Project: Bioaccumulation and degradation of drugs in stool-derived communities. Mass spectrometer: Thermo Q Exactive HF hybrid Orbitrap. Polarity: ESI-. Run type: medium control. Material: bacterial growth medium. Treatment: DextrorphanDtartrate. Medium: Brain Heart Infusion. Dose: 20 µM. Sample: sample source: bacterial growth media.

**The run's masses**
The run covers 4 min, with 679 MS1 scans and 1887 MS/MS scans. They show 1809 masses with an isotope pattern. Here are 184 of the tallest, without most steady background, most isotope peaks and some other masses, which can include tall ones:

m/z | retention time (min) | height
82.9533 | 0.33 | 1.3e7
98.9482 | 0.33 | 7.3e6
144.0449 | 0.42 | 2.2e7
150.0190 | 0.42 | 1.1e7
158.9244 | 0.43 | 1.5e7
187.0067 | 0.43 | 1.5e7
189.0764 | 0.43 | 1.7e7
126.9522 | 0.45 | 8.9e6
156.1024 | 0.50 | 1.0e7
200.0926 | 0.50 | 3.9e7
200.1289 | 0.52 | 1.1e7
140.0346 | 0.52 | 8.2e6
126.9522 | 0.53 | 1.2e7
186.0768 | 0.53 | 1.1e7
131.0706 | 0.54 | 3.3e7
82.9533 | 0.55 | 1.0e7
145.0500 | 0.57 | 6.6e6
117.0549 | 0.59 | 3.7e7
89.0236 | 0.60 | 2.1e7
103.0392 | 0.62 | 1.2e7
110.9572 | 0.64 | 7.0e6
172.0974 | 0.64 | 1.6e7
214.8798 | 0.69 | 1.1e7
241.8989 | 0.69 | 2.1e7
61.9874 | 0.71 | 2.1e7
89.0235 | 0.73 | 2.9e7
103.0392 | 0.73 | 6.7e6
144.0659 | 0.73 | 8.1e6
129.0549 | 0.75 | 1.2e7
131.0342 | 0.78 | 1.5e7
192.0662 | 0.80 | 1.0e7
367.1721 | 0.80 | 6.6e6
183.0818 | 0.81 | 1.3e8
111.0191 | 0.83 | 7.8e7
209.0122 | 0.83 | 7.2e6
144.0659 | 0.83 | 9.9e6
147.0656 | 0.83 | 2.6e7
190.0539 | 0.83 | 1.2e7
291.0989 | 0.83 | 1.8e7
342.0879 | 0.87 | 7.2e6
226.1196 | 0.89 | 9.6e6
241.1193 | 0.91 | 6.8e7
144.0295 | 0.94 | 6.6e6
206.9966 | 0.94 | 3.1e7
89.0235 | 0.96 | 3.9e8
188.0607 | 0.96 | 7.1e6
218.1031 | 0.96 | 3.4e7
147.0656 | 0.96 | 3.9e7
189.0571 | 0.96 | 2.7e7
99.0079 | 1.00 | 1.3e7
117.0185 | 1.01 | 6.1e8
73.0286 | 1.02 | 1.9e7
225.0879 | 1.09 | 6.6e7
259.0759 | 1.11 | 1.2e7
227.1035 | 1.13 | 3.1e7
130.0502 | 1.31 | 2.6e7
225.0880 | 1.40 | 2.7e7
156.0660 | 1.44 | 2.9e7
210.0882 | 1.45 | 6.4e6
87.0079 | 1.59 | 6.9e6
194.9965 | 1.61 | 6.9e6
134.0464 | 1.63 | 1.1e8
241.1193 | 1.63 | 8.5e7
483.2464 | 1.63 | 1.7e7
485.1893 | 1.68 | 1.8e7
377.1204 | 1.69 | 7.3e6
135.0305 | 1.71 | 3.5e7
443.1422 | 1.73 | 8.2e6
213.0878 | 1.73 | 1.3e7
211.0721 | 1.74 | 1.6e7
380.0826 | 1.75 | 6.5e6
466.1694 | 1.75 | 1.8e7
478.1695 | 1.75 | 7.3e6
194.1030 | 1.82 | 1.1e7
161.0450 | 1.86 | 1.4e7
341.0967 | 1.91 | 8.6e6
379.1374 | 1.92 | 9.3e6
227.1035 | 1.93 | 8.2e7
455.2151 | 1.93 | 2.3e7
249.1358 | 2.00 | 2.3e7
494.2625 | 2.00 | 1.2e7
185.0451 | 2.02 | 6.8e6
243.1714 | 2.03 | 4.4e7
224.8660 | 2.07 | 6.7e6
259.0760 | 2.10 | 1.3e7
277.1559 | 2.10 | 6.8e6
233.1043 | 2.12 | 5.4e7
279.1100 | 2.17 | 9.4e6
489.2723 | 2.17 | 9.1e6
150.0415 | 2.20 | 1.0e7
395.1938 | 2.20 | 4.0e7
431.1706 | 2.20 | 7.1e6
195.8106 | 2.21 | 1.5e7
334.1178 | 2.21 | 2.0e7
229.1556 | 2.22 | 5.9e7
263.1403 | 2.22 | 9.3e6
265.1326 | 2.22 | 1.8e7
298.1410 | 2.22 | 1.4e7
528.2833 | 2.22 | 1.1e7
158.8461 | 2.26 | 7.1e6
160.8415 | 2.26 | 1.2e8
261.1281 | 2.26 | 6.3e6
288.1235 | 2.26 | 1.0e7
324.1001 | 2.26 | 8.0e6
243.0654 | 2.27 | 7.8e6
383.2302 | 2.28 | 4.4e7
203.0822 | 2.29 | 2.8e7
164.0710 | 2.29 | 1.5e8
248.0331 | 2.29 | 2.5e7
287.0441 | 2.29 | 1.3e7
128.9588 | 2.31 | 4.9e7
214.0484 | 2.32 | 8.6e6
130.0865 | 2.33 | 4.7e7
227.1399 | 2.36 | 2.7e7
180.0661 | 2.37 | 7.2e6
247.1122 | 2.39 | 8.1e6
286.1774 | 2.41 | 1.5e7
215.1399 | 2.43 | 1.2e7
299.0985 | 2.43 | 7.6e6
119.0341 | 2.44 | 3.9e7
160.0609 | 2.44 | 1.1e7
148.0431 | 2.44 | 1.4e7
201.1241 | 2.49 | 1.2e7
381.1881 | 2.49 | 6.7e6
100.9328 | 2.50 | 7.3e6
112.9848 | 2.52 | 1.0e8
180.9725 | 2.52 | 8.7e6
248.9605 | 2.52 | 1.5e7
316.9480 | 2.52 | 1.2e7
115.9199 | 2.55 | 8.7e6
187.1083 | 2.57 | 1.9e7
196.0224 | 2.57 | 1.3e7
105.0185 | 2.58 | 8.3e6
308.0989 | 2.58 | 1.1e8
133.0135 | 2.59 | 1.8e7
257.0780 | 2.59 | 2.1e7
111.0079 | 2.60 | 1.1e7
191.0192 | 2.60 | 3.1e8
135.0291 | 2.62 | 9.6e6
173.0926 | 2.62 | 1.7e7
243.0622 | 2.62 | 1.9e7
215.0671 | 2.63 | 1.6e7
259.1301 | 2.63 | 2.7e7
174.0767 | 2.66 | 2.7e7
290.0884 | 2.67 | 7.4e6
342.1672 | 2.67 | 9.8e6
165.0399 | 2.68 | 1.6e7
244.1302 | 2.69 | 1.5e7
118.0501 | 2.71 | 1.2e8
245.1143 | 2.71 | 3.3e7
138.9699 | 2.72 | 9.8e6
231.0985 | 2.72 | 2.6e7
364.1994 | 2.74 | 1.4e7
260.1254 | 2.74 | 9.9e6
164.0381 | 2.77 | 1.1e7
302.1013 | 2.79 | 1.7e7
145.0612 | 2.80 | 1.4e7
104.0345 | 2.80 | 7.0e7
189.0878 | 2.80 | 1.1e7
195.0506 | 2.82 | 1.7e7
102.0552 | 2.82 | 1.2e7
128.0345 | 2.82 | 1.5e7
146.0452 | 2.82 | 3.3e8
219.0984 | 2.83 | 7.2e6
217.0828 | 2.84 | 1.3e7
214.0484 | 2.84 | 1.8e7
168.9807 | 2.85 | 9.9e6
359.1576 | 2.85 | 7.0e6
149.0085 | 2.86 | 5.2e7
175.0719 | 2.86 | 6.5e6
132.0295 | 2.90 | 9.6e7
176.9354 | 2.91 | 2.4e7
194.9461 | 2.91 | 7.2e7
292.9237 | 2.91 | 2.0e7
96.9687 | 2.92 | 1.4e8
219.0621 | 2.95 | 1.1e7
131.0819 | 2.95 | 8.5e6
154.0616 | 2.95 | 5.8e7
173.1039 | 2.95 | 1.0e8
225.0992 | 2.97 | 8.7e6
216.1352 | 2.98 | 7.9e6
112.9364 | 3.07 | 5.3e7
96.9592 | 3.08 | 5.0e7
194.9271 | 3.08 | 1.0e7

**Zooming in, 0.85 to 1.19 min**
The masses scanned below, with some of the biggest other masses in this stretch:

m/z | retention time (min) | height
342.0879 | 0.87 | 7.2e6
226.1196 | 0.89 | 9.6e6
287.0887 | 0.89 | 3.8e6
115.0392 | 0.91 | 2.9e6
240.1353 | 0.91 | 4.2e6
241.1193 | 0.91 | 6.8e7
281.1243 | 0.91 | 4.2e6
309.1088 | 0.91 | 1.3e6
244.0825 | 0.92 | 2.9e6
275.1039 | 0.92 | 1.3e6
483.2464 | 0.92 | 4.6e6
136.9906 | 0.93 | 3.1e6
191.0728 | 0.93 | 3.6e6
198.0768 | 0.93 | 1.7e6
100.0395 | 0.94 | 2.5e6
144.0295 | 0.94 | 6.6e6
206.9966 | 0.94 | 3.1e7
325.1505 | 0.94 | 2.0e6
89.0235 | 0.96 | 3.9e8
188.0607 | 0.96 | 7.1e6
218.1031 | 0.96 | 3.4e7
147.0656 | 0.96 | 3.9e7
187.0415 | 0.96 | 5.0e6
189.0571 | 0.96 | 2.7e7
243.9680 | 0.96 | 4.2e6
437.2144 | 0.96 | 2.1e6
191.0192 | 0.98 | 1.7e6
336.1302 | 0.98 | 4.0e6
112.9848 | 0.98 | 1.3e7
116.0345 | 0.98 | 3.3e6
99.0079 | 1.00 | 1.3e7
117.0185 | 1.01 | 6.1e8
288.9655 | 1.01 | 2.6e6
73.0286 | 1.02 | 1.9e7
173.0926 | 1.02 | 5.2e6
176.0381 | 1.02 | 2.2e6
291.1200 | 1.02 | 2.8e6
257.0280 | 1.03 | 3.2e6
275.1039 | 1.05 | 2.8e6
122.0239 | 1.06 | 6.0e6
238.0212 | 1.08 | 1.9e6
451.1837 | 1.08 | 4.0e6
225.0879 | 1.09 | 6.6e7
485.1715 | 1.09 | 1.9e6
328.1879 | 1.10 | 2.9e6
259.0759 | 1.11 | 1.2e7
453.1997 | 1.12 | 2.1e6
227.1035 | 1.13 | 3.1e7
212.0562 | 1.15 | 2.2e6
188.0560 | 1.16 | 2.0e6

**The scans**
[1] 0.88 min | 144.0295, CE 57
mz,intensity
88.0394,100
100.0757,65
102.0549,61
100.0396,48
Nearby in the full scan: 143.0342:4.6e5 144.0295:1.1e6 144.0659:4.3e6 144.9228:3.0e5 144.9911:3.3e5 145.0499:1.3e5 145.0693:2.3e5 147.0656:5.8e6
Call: Tentative composition C5H6NO4-. (p = 0.52) The spectrum may be mixed.
Annotated peaks:
88.0394: C3H6NO2- (C2O2 lost)
100.0396: C4H6NO2- (CO2 lost)

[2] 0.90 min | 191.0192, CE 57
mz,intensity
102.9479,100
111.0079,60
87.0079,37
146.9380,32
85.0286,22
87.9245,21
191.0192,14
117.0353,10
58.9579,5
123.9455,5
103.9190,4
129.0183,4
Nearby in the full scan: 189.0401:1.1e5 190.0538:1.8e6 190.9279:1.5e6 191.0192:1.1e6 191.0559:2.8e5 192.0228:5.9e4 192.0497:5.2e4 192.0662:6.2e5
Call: C6H8O7, seen as [M-H]-; assigned to Citric acid, O=C(O)CC(O)(CC(=O)O)C(=O)O. Much of the strong signal is not assigned to this ion. The spectrum may be mixed.

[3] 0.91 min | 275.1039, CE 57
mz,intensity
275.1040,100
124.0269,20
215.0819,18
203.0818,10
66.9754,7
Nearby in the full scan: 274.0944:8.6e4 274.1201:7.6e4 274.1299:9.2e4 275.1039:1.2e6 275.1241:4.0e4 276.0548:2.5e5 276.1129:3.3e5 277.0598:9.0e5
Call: Tentative composition C14H15N2O4-. A better scan would help confirm this. (p = 0.76).
Annotated peaks:
203.0818: C11H11N2O2- (C3H4O2 lost)
215.0819: C12H11N2O2- (C2H4O2 lost)
275.1040: C14H15N2O4- (precursor)

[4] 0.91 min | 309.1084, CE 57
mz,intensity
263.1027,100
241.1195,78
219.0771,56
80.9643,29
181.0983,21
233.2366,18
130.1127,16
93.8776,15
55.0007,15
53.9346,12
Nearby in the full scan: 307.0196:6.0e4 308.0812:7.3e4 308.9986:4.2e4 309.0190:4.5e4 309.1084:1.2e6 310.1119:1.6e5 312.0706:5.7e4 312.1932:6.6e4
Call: Composition C14H17N2O6-; not identified further. (p = 0.97).
Annotated peaks:
181.0983: C9H13N2O2-
219.0771: C11H11N2O3- (C3H6O3 lost)
263.1027: C13H15N2O4- (CH2O2 lost)

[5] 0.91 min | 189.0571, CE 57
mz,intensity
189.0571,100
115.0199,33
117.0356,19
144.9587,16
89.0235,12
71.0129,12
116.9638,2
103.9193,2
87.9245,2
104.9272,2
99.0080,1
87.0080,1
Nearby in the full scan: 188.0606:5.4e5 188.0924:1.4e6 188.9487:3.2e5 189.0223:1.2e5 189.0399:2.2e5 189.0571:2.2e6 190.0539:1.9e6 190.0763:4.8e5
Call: Unknown.

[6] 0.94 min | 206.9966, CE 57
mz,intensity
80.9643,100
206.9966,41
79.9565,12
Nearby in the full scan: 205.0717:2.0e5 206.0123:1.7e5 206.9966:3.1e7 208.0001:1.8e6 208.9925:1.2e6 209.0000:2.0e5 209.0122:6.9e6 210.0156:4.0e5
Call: Likely formula C6H8O6S ([M-H]-, ion C6H7O6S-). (p = 0.99).
Structure candidates for C6H8O6S [M-H]-, most likely first:
hydroxy-[5-(hydroxymethyl)furan-2-yl]methanesulfonic acid, O=S(=O)(O)C(O)c1ccc(CO)o1, p=0.31
2-(2,5-dioxooxolan-3-yl)ethanesulfonic acid, O=C1CC(CCS(=O)(=O)O)C(=O)O1, p=0.05
(4-methyl-2,5-dioxooxolan-3-yl)methanesulfonic acid, CC1C(=O)OC(=O)C1CS(=O)(=O)O, p=0.05
4.5-Dimethyl-3-hydroxy-2,5-dihydrofuran-2-one sulfate, CC1=C(OS(=O)(=O)O)C(=O)OC1C, p=0.03
not listed, p=0.56
Annotated peaks:
80.9643: HO3S-
206.9966: C6H7O6S- (precursor)

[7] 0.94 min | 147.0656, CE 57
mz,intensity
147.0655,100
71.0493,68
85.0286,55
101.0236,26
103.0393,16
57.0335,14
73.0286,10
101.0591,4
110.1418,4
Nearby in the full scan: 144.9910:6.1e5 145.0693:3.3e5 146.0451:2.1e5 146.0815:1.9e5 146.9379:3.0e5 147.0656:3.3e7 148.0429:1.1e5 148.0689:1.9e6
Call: Composition C6H11O4-; not identified further. (p = 1.00).
Annotated peaks:
57.0335: C3H5O- (C3H6O3 lost)
71.0493: C4H7O- (C2H4O3 lost)
73.0286: C3H5O2- (C3H6O2 lost)
85.0286: C4H5O2- (C2H6O2 lost)
101.0236: C4H5O3- (C2H6O lost)
101.0591: C5H9O2- (CH2O2 lost)
103.0393: C4H7O3- (C2H4O lost)
147.0655: C6H11O4- (precursor)

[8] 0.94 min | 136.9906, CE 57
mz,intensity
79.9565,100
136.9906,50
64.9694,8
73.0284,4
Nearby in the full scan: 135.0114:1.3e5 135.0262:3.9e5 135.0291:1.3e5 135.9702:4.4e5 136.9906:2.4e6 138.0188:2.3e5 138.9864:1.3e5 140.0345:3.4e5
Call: Likely formula C3H6O4S ([M-H]-, ion C3H5O4S-). (p = 0.99).
Structure candidates for C3H6O4S [M-H]-, most likely first:
2-oxopropane-1-sulfonic acid, CC(=O)CS(=O)(=O)O, p=0.12
oxiran-2-ylmethanesulfonic acid, O=S(=O)(O)CC1CO1, p=0.04
not listed, p=0.84
Annotated peaks:
64.9694: HO2S- (C3H4O2 lost)
73.0284: C3H5O2- (O2S lost)
136.9906: C3H5O4S- (precursor)

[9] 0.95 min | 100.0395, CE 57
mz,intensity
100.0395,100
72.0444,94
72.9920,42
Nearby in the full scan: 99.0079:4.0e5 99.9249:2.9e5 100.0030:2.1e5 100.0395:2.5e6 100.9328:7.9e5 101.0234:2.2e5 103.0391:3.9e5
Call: Composition C4H6NO2-; not identified further. Possibly formed in the source. (p = 0.93).
Annotated peaks:
72.0444: C3H6NO- (CO lost)
100.0395: C4H6NO2- (precursor)

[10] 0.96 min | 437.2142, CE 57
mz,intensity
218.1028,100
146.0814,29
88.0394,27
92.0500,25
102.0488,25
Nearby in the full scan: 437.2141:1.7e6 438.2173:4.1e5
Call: Composition C18H33N2O10-; not identified further. (p = 0.98). Likely class: Organooxygen compounds. Another ion of the same compound would help confirm this.
Annotated peaks:
88.0394: C3H6NO2-
92.0500: C6H6N-
146.0814: C6H12NO3-
218.1028: C9H16NO5-

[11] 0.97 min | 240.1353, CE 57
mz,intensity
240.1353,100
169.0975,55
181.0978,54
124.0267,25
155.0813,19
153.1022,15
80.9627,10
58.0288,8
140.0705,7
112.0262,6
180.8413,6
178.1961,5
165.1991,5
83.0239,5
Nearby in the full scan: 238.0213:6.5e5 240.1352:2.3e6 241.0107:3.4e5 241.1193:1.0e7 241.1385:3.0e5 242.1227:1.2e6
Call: [M-H]- of C11H19N3O3; a weak lead is CC(C)CC1NC(=O)C(CCC(N)=O)NC1=O or something close to it. (p = 0.52). Likely class: Carboxylic acids and derivatives.
Annotated peaks:
58.0288: C2H4NO-
83.0239: C3H3N2O-
140.0705: C7H10NO2-
153.1022: C8H13N2O- (C3H5NO2 lost)
155.0813: C7H11N2O2- (C4H7NO lost)
169.0975: C8H13N2O2- (C3H5NO lost)
181.0978: C9H13N2O2- (C2H5NO lost)
240.1353: C11H18N3O3- (precursor)

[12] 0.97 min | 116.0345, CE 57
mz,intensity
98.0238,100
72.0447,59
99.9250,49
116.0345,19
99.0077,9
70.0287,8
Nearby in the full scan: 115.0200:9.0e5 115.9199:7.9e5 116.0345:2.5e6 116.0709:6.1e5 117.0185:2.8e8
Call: Composition C4H6NO3-; not identified further. (p = 1.00). Likely class: Fatty Acyls.
Annotated peaks:
70.0287: C3H4NO- (CH2O2 lost)
72.0447: C3H6NO- (CO2 lost)
98.0238: C4H4NO2- (H2O lost)
99.0077: C4H3O3- (NH3 lost)
116.0345: C4H6NO3- (precursor)

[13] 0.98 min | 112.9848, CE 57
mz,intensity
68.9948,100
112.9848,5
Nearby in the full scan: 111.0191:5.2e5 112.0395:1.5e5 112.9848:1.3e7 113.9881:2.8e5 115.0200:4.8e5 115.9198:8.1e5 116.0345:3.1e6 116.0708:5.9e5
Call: [M-H]- of C2HF3O2; best candidate, uncertain: Trifluoroacetic acid, O=C(O)C(F)(F)F. (p = 0.60). Likely class: Carboxylic acids and derivatives.
Structure candidates for C2HF3O2 [M-H]-, most likely first:
Trifluoroacetic acid, O=C(O)C(F)(F)F, p=0.60
not listed, p=0.40
Annotated peaks:
68.9948: CF3- (CO2 lost)
112.9848: C2F3O2- (precursor)

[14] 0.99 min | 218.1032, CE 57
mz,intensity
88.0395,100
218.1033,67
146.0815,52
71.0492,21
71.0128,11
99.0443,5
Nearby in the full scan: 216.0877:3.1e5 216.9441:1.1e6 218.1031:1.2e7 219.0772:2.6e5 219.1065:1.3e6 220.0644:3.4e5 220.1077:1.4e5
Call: pantothenic acid, C9H17NO5, [M-H]-, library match (level 2). SMILES CC(C)(CO)C(O)C(=O)NCCC(=O)O. Compound class: Organooxygen compounds.
Annotated peaks:
71.0128: C3H3O2-
71.0492: C4H7O-
88.0395: C3H6NO2-
99.0443: C5H7O2-
146.0815: C6H12NO3- (C3H4O2 lost)
218.1033: C9H16NO5- (precursor)

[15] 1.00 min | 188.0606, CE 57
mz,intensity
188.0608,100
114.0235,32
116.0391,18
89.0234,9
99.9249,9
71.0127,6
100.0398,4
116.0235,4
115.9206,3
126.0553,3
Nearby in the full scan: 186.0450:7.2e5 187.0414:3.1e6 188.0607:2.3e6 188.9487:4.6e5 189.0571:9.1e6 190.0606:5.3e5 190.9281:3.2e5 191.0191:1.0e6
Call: Unknown.

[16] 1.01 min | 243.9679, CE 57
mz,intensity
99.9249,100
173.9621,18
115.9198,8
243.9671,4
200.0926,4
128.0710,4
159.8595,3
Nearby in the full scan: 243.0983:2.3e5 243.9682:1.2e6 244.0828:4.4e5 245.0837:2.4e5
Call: Likely inorganic or metal-containing ion. (p = 0.80)

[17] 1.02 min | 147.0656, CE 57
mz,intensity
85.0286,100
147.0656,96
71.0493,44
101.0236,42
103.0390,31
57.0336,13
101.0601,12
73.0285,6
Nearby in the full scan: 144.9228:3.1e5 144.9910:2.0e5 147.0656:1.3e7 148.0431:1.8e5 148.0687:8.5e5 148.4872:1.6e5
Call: Composition C6H11O4-; not identified further. (p = 1.00).
Annotated peaks:
57.0336: C3H5O- (C3H6O3 lost)
71.0493: C4H7O- (C2H4O3 lost)
73.0285: C3H5O2- (C3H6O2 lost)
85.0286: C4H5O2- (C2H6O2 lost)
101.0236: C4H5O3- (C2H6O lost)
101.0601: C5H9O2- (CH2O2 lost)
103.0390: C4H7O3- (C2H4O lost)
147.0656: C6H11O4- (precursor)

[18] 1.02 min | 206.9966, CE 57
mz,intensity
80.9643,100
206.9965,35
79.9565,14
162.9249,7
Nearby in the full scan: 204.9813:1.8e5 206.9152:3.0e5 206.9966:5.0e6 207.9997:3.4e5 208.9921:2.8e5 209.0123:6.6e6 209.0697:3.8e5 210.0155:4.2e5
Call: Likely formula C6H8O6S ([M-H]-, ion C6H7O6S-). (p = 0.99).
Structure candidates for C6H8O6S [M-H]-, most likely first:
2-(2,5-dioxooxolan-3-yl)ethanesulfonic acid, O=C1CC(CCS(=O)(=O)O)C(=O)O1, p=0.10
hydroxy-[5-(hydroxymethyl)furan-2-yl]methanesulfonic acid, O=S(=O)(O)C(O)c1ccc(CO)o1, p=0.06
not listed, p=0.84
Annotated peaks:
80.9643: HO3S-
206.9965: C6H7O6S- (precursor)

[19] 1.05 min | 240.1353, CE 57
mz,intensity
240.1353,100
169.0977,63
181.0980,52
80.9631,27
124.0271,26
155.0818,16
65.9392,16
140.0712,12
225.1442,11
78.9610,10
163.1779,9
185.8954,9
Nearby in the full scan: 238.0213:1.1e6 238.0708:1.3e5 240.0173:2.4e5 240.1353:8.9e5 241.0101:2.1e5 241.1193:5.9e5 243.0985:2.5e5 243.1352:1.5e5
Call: Likely formula C11H19N3O3 ([M-H]-, ion C11H18N3O3-). (p = 0.95). Likely class: Carboxylic acids and derivatives.
Structure candidates for C11H19N3O3 [M-H]-, most likely first:
CC(C)CC1NC(=O)C(CCC(N)=O)NC1=O, p=0.52
3-(5-butan-2-yl-3,6-dioxopiperazin-2-yl)propanamide, CCC(C)C1NC(=O)C(CCC(N)=O)NC1=O (in silico), p=0.03
not listed, p=0.45
Annotated peaks:
140.0712: C7H10NO2-
155.0818: C7H11N2O2- (C4H7NO lost)
169.0977: C8H13N2O2- (C3H5NO lost)
181.0980: C9H13N2O2- (C2H5NO lost)
240.1353: C11H18N3O3- (precursor)

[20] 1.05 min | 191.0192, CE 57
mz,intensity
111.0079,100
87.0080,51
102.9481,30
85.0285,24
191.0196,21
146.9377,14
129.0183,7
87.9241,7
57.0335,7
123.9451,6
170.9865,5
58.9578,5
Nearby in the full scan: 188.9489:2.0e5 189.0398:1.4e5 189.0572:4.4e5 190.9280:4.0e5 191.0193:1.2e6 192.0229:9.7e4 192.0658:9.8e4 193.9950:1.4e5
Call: Putatively Citric acid (C6H8O7, [M-H]-): O=C(O)CC(O)(CC(=O)O)C(=O)O. Compound class: Carboxylic acids and derivatives.
Annotated peaks:
57.0335: C3H5O-
85.0285: C4H5O2-
87.0080: C3H3O3-
111.0079: C5H3O3- (CH4O4 lost)
129.0183: C5H5O4- (CH2O3 lost)
191.0196: C6H7O7- (precursor)

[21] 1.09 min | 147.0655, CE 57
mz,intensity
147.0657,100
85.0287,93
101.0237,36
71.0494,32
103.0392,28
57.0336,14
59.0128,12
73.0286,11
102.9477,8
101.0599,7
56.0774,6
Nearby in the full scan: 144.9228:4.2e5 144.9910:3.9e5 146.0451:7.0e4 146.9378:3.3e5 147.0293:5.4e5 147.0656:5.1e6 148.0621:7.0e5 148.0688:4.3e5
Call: Composition C6H11O4-; not identified further. (p = 1.00).
Annotated peaks:
57.0336: C3H5O- (C3H6O3 lost)
59.0128: C2H3O2- (C4H8O2 lost)
71.0494: C4H7O- (C2H4O3 lost)
73.0286: C3H5O2- (C3H6O2 lost)
85.0287: C4H5O2- (C2H6O2 lost)
101.0237: C4H5O3- (C2H6O lost)
101.0599: C5H9O2- (CH2O2 lost)
103.0392: C4H7O3- (C2H4O lost)
147.0657: C6H11O4- (precursor)

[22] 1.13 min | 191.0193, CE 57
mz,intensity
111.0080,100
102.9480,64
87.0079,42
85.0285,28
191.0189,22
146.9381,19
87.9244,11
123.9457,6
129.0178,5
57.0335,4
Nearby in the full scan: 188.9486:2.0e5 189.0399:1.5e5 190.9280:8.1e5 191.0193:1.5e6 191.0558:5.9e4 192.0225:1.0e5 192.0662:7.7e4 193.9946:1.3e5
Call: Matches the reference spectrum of Citric acid. Formula C6H8O7, ion [M-H]-, structure O=C(O)CC(O)(CC(=O)O)C(=O)O. Belongs to Organic acids and derivatives > Carboxylic acids and derivatives.
Annotated peaks:
57.0335: C3H5O-
85.0285: C4H5O2-
87.0079: C3H3O3-
111.0080: C5H3O3- (CH4O4 lost)
129.0178: C5H5O4- (CH2O3 lost)
191.0189: C6H7O7- (precursor)

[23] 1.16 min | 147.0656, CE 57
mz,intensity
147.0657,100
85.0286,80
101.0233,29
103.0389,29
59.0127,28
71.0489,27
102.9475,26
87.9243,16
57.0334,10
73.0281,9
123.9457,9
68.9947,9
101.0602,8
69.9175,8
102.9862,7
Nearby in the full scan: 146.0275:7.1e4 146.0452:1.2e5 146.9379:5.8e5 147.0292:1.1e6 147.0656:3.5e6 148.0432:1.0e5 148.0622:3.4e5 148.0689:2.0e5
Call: Tentative composition C6H11O4-. (p = 0.88).
Annotated peaks:
57.0334: C3H5O- (C3H6O3 lost)
59.0127: C2H3O2- (C4H8O2 lost)
71.0489: C4H7O- (C2H4O3 lost)
73.0281: C3H5O2- (C3H6O2 lost)
85.0286: C4H5O2- (C2H6O2 lost)
101.0233: C4H5O3- (C2H6O lost)
101.0602: C5H9O2- (CH2O2 lost)
103.0389: C4H7O3- (C2H4O lost)
147.0657: C6H11O4- (precursor)

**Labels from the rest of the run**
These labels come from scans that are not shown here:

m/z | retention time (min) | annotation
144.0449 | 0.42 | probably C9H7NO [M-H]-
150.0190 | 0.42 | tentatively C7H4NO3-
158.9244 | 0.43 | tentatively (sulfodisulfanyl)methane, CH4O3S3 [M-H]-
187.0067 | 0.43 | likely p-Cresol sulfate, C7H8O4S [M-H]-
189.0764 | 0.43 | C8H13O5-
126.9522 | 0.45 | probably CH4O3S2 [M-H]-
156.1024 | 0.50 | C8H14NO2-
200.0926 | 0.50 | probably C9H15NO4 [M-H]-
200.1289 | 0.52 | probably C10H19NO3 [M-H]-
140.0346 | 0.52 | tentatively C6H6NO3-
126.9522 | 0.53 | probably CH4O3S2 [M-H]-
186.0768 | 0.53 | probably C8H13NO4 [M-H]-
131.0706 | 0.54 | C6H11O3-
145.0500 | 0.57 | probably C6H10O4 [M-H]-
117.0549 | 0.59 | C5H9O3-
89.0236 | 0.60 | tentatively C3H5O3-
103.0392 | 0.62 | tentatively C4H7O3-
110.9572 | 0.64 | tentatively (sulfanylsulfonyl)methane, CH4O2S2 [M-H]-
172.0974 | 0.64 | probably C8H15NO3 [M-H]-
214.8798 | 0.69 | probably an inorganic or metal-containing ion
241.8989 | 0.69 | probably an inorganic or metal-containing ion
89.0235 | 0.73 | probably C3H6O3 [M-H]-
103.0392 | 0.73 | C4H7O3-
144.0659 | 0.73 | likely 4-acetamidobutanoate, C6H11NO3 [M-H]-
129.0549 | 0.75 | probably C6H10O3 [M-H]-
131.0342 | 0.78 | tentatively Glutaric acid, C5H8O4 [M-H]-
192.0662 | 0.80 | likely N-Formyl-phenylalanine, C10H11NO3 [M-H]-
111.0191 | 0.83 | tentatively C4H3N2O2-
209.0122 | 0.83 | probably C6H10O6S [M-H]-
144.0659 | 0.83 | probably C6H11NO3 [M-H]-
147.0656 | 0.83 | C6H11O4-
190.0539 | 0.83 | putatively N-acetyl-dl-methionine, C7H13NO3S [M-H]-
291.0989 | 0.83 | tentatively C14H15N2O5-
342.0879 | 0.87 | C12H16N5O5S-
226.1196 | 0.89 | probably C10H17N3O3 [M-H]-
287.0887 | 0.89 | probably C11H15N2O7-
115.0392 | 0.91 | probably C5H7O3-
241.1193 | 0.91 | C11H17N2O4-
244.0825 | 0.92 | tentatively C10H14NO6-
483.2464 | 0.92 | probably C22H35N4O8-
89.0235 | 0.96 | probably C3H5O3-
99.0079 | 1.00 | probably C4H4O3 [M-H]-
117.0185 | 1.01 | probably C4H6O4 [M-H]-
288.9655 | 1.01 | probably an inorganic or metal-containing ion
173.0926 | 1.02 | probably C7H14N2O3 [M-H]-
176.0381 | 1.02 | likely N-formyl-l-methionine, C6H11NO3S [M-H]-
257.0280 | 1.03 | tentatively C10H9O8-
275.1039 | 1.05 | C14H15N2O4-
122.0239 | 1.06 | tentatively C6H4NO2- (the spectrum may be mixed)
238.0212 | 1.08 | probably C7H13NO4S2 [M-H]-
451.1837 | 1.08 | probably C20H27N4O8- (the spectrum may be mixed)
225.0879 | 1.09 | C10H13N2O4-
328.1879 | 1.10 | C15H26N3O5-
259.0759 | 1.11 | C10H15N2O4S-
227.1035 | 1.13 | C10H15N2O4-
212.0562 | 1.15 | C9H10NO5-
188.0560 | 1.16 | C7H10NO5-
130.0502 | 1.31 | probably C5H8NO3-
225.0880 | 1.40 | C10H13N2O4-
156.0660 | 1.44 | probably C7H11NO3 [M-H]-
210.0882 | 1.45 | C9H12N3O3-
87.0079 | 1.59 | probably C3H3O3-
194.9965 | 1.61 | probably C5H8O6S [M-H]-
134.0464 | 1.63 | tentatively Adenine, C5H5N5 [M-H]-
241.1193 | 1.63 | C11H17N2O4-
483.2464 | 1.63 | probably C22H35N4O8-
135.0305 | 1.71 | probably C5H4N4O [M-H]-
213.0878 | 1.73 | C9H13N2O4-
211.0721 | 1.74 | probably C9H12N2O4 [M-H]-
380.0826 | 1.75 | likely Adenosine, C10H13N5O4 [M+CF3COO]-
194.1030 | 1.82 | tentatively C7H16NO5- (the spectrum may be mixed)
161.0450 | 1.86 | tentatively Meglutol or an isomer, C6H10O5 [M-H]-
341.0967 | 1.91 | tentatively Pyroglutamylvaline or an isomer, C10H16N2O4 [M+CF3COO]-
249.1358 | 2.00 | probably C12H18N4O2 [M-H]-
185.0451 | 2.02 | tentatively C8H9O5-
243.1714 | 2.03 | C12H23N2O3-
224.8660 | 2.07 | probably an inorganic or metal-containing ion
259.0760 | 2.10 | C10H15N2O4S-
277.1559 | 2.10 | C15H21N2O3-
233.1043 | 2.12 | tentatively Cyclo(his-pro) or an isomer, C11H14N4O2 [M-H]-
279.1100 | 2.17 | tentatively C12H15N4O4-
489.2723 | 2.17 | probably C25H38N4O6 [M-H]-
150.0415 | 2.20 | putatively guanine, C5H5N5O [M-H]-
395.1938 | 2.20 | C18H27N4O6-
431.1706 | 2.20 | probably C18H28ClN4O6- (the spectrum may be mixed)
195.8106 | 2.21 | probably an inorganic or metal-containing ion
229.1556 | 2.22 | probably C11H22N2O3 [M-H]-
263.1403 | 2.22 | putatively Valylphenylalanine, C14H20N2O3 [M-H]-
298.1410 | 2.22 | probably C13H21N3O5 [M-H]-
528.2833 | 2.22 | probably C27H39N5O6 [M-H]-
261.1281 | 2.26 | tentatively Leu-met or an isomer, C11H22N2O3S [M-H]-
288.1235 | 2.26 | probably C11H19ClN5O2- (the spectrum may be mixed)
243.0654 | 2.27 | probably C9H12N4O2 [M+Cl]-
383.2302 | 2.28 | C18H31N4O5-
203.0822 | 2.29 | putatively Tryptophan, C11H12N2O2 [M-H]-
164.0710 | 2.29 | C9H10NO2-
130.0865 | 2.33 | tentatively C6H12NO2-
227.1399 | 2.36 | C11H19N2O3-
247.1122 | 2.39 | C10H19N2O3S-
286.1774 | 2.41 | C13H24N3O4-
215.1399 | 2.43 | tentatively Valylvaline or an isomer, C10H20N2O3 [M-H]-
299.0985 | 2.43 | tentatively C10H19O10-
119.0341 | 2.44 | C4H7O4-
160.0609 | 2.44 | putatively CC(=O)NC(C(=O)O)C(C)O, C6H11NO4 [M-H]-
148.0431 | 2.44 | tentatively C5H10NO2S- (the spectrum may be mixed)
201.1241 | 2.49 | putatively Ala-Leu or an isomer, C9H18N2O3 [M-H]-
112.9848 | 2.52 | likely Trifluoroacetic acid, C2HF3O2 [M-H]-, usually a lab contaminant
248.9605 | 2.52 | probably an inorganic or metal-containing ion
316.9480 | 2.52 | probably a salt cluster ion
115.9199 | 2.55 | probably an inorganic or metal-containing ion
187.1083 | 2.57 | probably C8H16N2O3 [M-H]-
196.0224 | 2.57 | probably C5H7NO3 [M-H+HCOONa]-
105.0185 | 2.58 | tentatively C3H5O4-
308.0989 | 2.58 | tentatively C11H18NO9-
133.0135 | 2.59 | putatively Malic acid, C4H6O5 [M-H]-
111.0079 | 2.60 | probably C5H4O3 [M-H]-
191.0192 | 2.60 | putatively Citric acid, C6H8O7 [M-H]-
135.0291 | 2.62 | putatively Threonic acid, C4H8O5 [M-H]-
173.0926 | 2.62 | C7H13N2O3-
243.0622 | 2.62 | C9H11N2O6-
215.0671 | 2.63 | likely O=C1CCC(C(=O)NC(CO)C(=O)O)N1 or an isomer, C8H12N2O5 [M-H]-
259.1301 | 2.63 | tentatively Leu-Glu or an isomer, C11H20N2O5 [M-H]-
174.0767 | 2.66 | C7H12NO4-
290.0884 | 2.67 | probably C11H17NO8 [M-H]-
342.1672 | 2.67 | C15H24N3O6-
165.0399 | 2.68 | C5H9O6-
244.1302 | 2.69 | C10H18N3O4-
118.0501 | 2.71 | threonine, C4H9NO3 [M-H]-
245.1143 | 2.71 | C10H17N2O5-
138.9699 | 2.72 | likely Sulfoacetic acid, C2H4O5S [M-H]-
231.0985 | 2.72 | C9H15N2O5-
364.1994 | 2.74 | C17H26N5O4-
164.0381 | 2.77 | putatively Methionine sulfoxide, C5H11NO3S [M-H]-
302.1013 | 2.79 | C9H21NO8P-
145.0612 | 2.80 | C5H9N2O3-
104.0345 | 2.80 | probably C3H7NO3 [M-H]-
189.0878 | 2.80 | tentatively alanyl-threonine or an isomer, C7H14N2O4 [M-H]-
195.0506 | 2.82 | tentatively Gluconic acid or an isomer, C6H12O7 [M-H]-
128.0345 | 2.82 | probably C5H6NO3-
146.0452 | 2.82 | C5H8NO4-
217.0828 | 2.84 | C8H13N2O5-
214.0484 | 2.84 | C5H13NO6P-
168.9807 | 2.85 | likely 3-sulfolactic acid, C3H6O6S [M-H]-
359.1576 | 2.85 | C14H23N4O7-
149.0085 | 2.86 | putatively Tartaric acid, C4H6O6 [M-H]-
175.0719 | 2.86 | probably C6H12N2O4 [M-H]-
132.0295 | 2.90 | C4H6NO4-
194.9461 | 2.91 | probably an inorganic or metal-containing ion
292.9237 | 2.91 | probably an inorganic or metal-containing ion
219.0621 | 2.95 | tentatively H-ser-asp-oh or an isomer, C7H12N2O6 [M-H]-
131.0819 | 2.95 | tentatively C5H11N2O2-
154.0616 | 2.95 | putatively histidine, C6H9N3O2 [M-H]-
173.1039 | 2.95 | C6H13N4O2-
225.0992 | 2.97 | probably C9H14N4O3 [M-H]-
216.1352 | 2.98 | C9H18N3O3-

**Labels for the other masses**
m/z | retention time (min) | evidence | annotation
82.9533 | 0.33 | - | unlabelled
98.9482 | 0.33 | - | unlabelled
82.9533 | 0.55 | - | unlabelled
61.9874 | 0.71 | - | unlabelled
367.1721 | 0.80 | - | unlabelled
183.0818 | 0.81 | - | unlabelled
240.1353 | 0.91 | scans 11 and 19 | tentatively CC(C)CC1NC(=O)C(CCC(N)=O)NC1=O or an isomer, C11H19N3O3 [M-H]-
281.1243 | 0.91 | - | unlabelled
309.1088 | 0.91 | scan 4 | C14H17N2O6-
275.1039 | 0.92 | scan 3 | tentatively C14H15N2O4-
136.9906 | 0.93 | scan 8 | probably C3H6O4S [M-H]-
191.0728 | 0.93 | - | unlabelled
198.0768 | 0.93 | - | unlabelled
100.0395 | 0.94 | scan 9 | probably C4H6NO2-
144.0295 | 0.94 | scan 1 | tentatively C5H6NO4- (the spectrum may be mixed)
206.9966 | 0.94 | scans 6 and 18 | probably C6H8O6S [M-H]-
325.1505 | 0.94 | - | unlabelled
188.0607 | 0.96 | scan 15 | unlabelled
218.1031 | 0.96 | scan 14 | putatively pantothenic acid, C9H17NO5 [M-H]-
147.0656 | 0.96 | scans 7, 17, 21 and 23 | C6H11O4-
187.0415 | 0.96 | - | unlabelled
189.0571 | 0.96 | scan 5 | unlabelled
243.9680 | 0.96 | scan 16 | probably an inorganic or metal-containing ion
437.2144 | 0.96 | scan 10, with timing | probably [2M-H]- of the molecule that gives 218.1031 (putatively pantothenic acid)
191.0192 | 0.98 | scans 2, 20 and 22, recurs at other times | likely Citric acid, C6H8O7 [M-H]- (the spectrum may be mixed) (perhaps background, or a peak's tail)
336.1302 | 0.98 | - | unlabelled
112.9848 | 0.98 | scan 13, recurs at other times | tentatively Trifluoroacetic acid, C2HF3O2 [M-H]-, usually a lab contaminant (perhaps background, or a peak's tail)
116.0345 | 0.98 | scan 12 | C4H6NO3-
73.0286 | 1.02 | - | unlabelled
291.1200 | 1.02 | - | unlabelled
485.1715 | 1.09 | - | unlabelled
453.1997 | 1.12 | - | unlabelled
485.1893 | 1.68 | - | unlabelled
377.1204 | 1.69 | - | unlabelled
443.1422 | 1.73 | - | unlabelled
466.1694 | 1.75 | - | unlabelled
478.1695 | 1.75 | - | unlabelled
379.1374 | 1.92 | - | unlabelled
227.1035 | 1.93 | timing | probably [M-H]- of the molecule that gives 341.0967 (tentatively Pyroglutamylvaline or an isomer)
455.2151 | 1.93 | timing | probably [2M-H]- of the molecule that gives 341.0967 (tentatively Pyroglutamylvaline or an isomer)
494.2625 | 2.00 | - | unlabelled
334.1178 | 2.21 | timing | probably [M+Cl]- of the molecule that gives 298.1410 (C13H21N3O5)
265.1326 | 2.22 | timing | probably [M+Cl]- of the molecule that gives 229.1556 (C11H22N2O3)
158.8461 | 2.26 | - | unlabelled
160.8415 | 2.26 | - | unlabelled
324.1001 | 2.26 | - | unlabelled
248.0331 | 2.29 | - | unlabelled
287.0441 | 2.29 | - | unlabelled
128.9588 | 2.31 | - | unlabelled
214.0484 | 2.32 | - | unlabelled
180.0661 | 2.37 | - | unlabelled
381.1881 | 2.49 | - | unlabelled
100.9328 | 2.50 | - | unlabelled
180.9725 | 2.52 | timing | probably [M-H+HCOONa]- of the molecule that gives 112.9848 (likely Trifluoroacetic acid), usually a lab contaminant
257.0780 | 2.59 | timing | probably [2M-H]- of the molecule that gives 196.0224 (C5H7NO3)
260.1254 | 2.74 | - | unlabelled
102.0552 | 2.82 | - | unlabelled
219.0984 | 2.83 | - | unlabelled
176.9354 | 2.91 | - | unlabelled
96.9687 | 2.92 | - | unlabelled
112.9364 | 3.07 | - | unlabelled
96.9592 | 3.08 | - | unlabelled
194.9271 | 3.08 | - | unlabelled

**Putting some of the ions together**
- At 0.96 min, 2 masses probably come from one molecule, putatively pantothenic acid (C9H17NO5): 218.1031 [M-H]- and 437.2144 [2M-H]-.
- At 1.91 min, 3 masses probably come from one molecule, tentatively Pyroglutamylvaline or an isomer (C10H16N2O4): 341.0967 [M+CF3COO]-, 227.1035 [M-H]- and 455.2151 [2M-H]-.
- At 2.22 min, 2 masses probably come from one molecule, C11H22N2O3: 229.1556 [M-H]- and 265.1326 [M+Cl]-.
- At 2.22 min, 2 masses probably come from one molecule, C13H21N3O5: 298.1410 [M-H]- and 334.1178 [M+Cl]-.
- At 2.52 min, 2 masses probably come from one molecule, likely Trifluoroacetic acid (C2HF3O2), usually a lab contaminant: 112.9848 [M-H]- and 180.9725 [M-H+HCOONa]-.
- At 2.57 min, 2 masses probably come from one molecule, C5H7NO3: 196.0224 [M-H+HCOONa]- and 257.0780 [2M-H]-.